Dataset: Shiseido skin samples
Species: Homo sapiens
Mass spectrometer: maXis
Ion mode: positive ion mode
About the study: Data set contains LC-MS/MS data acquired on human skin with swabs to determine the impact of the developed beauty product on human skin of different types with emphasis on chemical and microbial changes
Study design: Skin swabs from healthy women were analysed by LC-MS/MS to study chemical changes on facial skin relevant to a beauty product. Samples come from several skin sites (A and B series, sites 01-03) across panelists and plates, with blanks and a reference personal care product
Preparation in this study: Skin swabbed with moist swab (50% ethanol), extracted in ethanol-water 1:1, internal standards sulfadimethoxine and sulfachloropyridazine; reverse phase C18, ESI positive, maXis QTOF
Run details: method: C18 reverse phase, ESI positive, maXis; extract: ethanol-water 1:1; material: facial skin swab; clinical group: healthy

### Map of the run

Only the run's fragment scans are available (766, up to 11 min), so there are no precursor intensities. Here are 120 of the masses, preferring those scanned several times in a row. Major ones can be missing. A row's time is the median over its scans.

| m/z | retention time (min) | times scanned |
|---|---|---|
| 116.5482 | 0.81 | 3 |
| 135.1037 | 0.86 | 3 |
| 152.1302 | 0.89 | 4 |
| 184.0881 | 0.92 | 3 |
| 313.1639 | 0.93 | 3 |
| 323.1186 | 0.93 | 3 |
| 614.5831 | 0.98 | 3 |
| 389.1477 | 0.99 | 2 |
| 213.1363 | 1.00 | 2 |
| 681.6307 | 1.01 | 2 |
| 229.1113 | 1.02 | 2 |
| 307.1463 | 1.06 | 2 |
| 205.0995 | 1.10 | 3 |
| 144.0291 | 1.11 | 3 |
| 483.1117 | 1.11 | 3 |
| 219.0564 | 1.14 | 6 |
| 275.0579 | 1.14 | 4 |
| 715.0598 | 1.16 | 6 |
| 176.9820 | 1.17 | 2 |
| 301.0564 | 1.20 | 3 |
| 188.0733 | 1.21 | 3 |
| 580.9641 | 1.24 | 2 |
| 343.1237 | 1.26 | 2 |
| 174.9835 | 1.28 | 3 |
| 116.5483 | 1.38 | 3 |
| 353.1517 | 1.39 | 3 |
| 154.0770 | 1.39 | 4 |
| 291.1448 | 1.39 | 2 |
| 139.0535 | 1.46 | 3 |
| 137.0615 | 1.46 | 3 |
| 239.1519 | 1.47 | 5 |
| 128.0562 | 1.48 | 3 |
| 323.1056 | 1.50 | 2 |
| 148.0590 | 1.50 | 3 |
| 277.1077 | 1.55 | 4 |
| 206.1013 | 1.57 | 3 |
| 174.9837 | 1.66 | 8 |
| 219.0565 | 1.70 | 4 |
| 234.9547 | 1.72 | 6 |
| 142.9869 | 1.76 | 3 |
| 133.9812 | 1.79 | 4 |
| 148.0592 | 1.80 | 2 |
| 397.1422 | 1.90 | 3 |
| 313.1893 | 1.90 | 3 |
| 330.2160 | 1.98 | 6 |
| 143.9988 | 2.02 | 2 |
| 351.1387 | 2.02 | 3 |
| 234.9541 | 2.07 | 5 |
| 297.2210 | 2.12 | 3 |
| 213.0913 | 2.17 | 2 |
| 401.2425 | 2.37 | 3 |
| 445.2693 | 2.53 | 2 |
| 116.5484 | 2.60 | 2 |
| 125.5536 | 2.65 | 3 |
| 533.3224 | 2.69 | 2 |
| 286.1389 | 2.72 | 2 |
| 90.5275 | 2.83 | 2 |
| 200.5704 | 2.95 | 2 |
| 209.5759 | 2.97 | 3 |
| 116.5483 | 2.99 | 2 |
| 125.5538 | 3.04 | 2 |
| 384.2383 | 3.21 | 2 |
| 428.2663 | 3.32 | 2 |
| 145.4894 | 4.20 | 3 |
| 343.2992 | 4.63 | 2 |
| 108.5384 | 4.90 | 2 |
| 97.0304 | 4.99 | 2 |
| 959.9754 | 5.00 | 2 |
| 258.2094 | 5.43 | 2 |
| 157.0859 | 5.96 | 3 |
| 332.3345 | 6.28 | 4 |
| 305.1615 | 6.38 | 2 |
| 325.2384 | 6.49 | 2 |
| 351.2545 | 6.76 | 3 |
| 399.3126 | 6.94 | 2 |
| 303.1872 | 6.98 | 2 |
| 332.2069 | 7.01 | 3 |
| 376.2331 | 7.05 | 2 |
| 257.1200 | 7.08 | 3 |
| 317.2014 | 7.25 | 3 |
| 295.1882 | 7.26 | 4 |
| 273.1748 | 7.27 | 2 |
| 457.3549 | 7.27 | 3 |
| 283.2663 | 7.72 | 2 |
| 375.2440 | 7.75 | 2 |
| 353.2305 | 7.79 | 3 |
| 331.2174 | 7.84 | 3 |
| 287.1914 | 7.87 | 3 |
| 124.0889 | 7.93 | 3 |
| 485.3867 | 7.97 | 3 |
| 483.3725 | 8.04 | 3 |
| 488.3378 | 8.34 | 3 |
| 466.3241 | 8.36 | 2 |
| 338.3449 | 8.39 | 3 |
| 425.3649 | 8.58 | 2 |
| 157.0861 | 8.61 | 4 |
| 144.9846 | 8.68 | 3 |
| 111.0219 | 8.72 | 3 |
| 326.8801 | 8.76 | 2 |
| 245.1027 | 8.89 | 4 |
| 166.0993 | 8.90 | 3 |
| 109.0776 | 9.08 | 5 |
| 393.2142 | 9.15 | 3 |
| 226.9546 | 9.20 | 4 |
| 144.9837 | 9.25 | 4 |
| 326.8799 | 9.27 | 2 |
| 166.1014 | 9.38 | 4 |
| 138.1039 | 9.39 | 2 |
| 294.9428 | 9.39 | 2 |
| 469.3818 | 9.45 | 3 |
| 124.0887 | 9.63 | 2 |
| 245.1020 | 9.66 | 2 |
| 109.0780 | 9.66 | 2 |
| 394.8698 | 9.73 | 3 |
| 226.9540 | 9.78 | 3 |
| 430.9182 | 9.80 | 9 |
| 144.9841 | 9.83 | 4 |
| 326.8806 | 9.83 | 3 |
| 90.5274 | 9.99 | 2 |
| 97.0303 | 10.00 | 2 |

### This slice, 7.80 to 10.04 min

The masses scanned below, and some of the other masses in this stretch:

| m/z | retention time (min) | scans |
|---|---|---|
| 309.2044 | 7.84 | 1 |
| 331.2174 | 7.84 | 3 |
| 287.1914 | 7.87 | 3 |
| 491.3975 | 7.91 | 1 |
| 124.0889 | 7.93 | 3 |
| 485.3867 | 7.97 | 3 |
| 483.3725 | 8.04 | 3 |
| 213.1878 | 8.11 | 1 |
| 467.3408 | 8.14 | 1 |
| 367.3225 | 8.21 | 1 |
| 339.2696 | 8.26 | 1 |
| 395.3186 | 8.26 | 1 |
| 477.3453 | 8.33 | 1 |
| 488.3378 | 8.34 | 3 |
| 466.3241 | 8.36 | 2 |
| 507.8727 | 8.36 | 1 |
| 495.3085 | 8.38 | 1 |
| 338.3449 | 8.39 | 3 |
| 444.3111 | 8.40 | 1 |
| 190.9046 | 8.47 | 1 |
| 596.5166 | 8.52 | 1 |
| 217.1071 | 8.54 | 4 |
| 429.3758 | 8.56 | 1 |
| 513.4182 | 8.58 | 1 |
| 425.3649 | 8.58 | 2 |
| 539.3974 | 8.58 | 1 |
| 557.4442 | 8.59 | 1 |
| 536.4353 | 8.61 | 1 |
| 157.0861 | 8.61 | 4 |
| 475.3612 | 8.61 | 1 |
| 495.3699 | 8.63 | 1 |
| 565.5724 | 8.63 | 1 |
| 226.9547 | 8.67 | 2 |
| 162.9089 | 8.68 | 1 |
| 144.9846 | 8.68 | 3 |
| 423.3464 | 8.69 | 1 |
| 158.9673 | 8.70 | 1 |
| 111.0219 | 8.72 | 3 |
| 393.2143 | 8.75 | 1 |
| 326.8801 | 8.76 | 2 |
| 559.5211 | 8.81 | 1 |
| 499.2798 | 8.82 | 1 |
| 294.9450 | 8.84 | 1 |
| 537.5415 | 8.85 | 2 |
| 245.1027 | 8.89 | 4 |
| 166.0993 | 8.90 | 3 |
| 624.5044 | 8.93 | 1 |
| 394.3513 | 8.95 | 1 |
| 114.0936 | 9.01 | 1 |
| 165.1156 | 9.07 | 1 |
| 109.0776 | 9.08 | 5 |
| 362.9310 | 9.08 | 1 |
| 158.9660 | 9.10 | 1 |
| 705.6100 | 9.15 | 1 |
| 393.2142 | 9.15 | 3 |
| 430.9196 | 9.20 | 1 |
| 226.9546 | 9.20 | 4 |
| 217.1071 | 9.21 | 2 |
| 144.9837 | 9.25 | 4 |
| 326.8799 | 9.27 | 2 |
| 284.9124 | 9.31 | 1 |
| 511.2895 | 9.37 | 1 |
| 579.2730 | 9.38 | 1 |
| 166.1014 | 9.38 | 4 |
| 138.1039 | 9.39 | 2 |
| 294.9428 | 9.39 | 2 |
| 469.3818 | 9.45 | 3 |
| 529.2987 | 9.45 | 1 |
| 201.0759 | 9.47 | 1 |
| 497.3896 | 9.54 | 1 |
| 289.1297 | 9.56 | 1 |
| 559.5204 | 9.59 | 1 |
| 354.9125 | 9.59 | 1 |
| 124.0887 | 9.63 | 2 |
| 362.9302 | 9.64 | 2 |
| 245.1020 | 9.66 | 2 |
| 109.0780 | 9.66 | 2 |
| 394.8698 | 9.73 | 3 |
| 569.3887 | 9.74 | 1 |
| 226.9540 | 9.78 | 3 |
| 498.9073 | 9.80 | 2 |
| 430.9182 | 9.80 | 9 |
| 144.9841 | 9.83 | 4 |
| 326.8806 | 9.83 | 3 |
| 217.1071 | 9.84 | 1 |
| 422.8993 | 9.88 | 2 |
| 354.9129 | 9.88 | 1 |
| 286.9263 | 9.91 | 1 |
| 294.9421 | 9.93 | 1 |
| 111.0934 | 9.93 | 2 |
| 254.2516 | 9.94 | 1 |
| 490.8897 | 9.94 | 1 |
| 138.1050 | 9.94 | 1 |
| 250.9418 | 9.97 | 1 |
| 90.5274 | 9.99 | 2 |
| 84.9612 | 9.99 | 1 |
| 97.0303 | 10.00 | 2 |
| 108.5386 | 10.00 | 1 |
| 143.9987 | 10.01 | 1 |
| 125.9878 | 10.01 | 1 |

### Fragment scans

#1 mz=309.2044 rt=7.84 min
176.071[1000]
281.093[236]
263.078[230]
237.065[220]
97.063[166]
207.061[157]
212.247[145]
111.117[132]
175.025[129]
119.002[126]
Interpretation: Low-mass fragments fit 111.117 C8H15+.

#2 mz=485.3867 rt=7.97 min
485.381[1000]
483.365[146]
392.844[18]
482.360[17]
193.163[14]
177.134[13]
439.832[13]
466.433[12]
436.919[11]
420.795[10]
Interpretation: Best ion formula, uncertain: C26H54NaO6+. Another ion of the same compound would help confirm this.

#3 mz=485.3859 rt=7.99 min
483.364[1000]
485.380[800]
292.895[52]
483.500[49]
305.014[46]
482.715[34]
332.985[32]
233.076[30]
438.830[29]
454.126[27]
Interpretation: Best ion formula, uncertain: C26H54NaO6+. Another ion of the same compound would help confirm this.

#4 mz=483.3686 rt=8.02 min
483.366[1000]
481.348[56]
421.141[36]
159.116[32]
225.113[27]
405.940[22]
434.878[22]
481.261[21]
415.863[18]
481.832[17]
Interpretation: Best ion formula, uncertain: C26H52NaO6+. Another ion of the same compound would help confirm this.

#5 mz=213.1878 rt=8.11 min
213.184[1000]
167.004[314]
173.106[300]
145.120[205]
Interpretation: Best ion formula, uncertain: C13H25O2+. A better scan would help confirm this.

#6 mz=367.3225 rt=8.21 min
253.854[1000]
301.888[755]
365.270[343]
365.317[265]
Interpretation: Best ion formula, uncertain: C21H44NaO3+. Another ion of the same compound would help confirm this.

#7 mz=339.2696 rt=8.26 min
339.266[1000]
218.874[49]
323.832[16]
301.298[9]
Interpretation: Best ion formula, uncertain: C22H36NaO+. Another ion of the same compound would help confirm this.

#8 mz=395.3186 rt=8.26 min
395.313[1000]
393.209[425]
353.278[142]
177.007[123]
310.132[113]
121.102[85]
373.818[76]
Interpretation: Best ion formula, uncertain: C24H43O4+. A better scan would help confirm this.

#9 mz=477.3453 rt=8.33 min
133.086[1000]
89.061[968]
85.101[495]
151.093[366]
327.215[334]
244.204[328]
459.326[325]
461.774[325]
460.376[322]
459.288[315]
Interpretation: Low-mass fragments fit 89.061 C4H9O2+, 85.101 C6H13+. Often a marker: 89.061 (polyethylene glycol unit); isomers are possible.

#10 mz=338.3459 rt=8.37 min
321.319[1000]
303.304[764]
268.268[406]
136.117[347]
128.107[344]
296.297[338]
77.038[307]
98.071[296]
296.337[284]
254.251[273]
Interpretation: Ion formula C22H44NO+; adduct and structure open. A better scan would help confirm this.

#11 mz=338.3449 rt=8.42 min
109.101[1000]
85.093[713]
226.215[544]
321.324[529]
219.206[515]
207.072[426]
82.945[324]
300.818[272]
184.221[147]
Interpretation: Best ion formula, uncertain: C22H44NO+. A better scan would help confirm this.

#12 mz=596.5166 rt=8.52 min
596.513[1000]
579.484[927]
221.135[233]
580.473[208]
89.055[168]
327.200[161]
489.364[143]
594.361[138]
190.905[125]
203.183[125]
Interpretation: Best ion formula, uncertain: C32H70NO8+. A better scan would help confirm this.
Peak assignments:
596.513 precursor
580.473 C31H66NO8+ loss of CH4
579.484 C32H67O8+ loss of NH3
327.200 C14H31O8+

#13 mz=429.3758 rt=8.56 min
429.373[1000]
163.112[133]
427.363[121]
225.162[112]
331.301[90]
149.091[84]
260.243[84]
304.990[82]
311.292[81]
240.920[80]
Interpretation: Best ion formula, uncertain: C29H49O2+. A better scan would help confirm this.

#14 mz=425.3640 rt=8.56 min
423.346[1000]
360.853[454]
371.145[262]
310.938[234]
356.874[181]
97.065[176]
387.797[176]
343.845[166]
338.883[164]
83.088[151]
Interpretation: Best ion formula, uncertain: C24H50NaO4+. Another ion of the same compound would help confirm this.

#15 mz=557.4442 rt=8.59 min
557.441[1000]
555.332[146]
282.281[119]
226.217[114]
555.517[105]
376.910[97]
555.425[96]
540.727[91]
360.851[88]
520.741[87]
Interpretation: Best ion formula, uncertain: C30H62NaO7+. Another ion of the same compound would help confirm this.

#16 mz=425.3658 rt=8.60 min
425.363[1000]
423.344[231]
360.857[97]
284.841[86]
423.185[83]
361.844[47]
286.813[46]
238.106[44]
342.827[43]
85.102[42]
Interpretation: Best ion formula, uncertain: C24H50NaO4+. Another ion of the same compound would help confirm this.

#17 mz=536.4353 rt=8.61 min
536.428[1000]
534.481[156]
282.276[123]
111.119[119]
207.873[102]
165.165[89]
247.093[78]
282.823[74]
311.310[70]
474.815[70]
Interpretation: Best ion formula, uncertain: C30H59NNaO5+. Another ion of the same compound would help confirm this.

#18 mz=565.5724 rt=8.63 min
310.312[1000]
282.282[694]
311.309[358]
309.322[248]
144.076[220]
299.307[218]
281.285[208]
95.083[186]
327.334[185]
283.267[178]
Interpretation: [M+H]+ of C36H72N2O2; a weak lead is N-[2-(hexadecanoylamino)ethyl]octadecanamide, CCCCCCCCCCCCCCCCCC(=O)NCCNC(=O)CCCCCCCCCCCCCCC or something close to it. A better scan would help confirm this.
Peak assignments:
327.334 C20H43N2O+
311.309 C19H39N2O+
310.312 C20H40NO+
299.307 C18H39N2O+
283.267 C18H35O2+
282.282 C18H36NO+
281.285 C19H37O+

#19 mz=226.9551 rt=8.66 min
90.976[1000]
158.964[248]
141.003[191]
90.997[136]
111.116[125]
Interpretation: Probably not a sample metabolite as such: salt cluster ion, C3HO4F3Na3+. A better scan would help confirm this.

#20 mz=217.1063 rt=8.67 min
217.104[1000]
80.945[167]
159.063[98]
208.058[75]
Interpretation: Likely inorganic or metal-containing ion. A better scan would help confirm this.

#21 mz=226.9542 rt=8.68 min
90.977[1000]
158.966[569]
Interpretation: Likely salt cluster ion. A better scan would help confirm this.

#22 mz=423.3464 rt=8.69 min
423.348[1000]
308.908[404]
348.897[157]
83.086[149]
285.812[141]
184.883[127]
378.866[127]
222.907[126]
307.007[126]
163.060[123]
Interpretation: Best ion formula, uncertain: C24H48NaO4+. Another ion of the same compound would help confirm this. Much of the strong signal is not assigned to this ion.

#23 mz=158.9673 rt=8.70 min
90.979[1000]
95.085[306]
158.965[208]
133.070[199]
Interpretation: Likely inorganic or metal-containing ion. A better scan would help confirm this.

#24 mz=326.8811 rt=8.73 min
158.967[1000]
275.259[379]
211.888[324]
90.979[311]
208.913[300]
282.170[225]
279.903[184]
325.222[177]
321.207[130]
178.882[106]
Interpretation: Likely inorganic or metal-containing ion. A better scan would help confirm this.

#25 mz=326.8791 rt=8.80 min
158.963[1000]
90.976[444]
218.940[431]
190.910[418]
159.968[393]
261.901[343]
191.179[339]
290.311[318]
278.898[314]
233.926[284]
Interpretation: Likely inorganic or metal-containing ion. A better scan would help confirm this.

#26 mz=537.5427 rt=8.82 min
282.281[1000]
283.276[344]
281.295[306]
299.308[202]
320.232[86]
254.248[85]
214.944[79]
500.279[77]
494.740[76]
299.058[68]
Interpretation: [M+H]+ of C34H68N2O2; a weak lead is N-[2-(hexadecanoylamino)ethyl]hexadecanamide, CCCCCCCCCCCCCCCC(=O)NCCNC(=O)CCCCCCCCCCCCCCC or something close to it. A better scan would help confirm this.
Peak assignments:
299.308 C18H39N2O+
283.276 C17H35N2O+
282.281 C18H36NO+
281.295 C18H37N2+
254.248 C16H32NO+

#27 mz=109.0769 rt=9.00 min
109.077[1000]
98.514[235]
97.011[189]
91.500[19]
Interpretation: Best ion formula, uncertain: C6H9N2+. A better scan would help confirm this.

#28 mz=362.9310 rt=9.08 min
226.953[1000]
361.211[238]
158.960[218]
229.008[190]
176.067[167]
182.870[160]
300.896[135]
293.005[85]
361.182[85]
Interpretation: Likely inorganic or metal-containing ion. A better scan would help confirm this.

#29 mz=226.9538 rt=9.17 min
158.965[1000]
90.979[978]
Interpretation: Likely salt cluster ion.

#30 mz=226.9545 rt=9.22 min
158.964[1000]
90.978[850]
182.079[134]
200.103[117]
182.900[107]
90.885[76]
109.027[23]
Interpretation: Likely salt cluster ion. A better scan would help confirm this.

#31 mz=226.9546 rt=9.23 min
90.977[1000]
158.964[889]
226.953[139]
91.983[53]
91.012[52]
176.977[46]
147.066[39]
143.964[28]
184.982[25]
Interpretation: Likely salt cluster ion.

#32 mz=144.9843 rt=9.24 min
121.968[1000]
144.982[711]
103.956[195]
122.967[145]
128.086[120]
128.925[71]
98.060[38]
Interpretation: Best ion formula, uncertain: C5H2N2NaS+. A better scan would help confirm this. Much of the strong signal is not assigned to this ion.

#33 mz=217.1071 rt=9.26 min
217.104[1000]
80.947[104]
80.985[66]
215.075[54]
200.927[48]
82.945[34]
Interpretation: Likely inorganic or metal-containing ion. A better scan would help confirm this.

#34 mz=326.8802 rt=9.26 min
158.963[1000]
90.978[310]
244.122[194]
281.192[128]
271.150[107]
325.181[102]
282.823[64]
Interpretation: Likely inorganic or metal-containing ion. A better scan would help confirm this.

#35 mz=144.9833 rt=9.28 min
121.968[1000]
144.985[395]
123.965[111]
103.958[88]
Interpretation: Best ion formula, uncertain: C5H2N2NaS+. A better scan would help confirm this. Much of the strong signal is not assigned to this ion.

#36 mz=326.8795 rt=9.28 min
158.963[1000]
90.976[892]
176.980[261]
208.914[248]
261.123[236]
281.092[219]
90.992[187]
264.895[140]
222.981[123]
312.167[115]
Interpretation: Likely inorganic or metal-containing ion.

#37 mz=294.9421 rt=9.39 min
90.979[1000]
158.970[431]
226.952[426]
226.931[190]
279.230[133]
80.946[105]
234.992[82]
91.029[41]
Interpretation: Likely salt cluster ion.

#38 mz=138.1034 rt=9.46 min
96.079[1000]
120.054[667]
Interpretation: Best ion formula, uncertain: C7H12N3+. A better scan would help confirm this.

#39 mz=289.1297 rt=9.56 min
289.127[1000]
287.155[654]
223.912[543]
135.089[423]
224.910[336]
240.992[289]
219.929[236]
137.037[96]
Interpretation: Best ion formula, uncertain: C14H17N4O3+. A better scan would help confirm this.

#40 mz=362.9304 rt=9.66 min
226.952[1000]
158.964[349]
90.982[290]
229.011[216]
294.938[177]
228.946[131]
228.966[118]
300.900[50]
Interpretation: Likely inorganic or metal-containing ion.

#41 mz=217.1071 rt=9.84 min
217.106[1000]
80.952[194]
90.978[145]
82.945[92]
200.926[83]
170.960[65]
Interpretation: Likely inorganic or metal-containing ion. A better scan would help confirm this.

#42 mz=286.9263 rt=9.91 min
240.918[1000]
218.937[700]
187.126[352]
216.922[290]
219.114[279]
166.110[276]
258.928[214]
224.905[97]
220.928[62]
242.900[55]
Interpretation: Likely inorganic or metal-containing ion. A better scan would help confirm this.

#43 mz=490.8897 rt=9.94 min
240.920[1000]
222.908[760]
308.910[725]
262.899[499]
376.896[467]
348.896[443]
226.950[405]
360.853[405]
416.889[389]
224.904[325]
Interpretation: Precursor loses C2H2O3 to 416.889.

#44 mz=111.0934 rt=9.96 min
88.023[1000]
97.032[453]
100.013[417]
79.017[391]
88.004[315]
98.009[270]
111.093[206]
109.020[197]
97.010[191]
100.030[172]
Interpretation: Best ion formula, uncertain: C6H11N2+. Much of the strong signal is not assigned to this ion.

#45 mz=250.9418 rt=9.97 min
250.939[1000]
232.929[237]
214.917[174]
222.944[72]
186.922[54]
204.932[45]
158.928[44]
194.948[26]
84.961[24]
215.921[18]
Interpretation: Likely inorganic or metal-containing ion.

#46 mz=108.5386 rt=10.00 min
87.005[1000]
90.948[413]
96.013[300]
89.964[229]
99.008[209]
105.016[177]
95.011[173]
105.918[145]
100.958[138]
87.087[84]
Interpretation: Likely inorganic or metal-containing ion. A better scan would help confirm this.

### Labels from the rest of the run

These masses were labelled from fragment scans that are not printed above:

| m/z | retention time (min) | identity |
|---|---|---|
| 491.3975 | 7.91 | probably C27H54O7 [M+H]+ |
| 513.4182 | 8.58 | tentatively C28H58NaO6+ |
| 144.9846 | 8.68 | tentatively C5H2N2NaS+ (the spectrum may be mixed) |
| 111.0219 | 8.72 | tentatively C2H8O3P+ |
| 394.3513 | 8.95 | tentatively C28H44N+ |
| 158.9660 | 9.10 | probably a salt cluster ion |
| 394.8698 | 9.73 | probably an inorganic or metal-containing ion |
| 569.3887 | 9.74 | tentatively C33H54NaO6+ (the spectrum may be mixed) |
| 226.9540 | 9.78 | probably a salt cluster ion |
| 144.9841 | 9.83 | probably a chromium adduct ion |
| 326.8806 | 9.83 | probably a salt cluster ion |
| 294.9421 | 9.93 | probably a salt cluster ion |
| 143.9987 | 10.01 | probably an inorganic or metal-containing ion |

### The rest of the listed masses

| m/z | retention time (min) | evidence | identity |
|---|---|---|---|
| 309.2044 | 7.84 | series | probably an ethoxylated polymer, in a series with steps of C2H4O |
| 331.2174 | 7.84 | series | probably an ethoxylated polymer, in a series with steps of C2H4O |
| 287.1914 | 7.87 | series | probably an ethoxylated polymer, in a series with steps of C2H4O |
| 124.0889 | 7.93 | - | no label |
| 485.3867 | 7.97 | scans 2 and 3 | tentatively C26H54NaO6+ |
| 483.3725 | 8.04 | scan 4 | tentatively C26H52NaO6+ |
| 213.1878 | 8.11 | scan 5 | tentatively C13H25O2+ |
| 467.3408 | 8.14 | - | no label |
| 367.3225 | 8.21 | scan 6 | tentatively C21H44NaO3+ |
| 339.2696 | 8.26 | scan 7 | tentatively C22H36NaO+ |
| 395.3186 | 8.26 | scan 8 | tentatively C24H43O4+ |
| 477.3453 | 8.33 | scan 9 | no label |
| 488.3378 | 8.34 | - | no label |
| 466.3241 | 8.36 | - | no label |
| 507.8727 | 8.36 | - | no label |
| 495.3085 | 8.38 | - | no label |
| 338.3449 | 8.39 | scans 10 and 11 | probably C22H44NO+ |
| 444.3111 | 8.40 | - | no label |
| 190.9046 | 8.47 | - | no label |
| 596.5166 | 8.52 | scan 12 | tentatively C32H70NO8+ |
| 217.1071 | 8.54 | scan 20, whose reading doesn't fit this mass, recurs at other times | no label (perhaps background, or a peak's tail) |
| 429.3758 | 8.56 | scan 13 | tentatively C29H49O2+ |
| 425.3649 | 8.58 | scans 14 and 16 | tentatively C24H50NaO4+ |
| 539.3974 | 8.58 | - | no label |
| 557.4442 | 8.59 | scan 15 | tentatively C30H62NaO7+ |
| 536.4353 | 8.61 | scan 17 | tentatively C30H59NNaO5+ |
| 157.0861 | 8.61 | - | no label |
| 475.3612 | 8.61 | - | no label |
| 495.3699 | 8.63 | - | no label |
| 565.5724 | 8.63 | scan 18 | tentatively N-[2-(hexadecanoylamino)ethyl]octadecanamide or an isomer, C36H72N2O2 [M+H]+, usually a lab contaminant |
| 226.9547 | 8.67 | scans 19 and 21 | probably a salt cluster ion |
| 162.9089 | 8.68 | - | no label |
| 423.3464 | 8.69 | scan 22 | tentatively C24H48NaO4+ (the spectrum may be mixed) |
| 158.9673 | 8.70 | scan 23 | probably an inorganic or metal-containing ion |
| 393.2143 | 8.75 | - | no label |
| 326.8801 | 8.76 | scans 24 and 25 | probably an inorganic or metal-containing ion |
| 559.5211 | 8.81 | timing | probably [M+Na]+ of the molecule that gives 537.5415 (tentatively N-[2-(hexadecanoylamino)ethyl]hexadecanamide or an isomer), usually a lab contaminant |
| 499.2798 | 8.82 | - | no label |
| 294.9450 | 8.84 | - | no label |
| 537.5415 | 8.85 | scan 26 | tentatively N-[2-(hexadecanoylamino)ethyl]hexadecanamide or an isomer, C34H68N2O2 [M+H]+, usually a lab contaminant |
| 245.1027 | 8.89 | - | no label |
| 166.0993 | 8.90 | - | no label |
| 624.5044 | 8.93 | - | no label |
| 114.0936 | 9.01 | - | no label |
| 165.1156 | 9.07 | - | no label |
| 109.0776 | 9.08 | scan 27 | tentatively C6H9N2+ |
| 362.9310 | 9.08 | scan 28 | probably an inorganic or metal-containing ion |
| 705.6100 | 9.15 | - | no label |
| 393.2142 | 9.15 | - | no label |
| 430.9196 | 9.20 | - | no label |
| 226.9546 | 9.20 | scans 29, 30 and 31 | probably a salt cluster ion |
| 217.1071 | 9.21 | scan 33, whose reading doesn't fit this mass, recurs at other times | no label (perhaps background, or a peak's tail) |
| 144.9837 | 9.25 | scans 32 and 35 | tentatively C5H2N2NaS+ (the spectrum may be mixed) |
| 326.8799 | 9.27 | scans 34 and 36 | probably an inorganic or metal-containing ion |
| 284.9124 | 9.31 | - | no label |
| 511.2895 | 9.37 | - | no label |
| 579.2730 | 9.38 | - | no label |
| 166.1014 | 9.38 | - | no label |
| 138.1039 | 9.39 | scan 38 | tentatively C7H12N3+ |
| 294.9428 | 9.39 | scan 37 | probably a salt cluster ion |
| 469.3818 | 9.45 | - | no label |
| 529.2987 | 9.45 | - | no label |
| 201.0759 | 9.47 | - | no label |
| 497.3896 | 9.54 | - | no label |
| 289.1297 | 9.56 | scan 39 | tentatively C14H17N4O3+ |
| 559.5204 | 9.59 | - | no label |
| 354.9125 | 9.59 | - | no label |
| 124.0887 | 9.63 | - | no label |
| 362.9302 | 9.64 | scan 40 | probably an inorganic or metal-containing ion |
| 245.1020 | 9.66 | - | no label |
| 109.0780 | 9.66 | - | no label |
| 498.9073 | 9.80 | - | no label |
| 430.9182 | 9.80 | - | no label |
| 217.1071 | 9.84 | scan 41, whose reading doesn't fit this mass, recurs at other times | no label (perhaps background, or a peak's tail) |
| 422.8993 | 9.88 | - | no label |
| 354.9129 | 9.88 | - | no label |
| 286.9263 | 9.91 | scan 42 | probably an inorganic or metal-containing ion |
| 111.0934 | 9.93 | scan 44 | tentatively C6H11N2+ (the spectrum may be mixed) |
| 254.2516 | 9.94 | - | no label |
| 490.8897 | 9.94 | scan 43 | no label |
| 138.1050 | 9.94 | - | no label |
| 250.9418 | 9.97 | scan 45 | probably an inorganic or metal-containing ion |
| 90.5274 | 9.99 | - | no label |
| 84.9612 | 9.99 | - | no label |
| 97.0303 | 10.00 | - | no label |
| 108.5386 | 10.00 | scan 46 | probably an inorganic or metal-containing ion |
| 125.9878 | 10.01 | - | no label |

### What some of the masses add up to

- At 8.85 min, 2 masses probably come from one molecule, tentatively N-[2-(hexadecanoylamino)ethyl]hexadecanamide or an isomer (C34H68N2O2), usually a lab contaminant: 537.5415 [M+H]+ and 559.5211 [M+Na]+.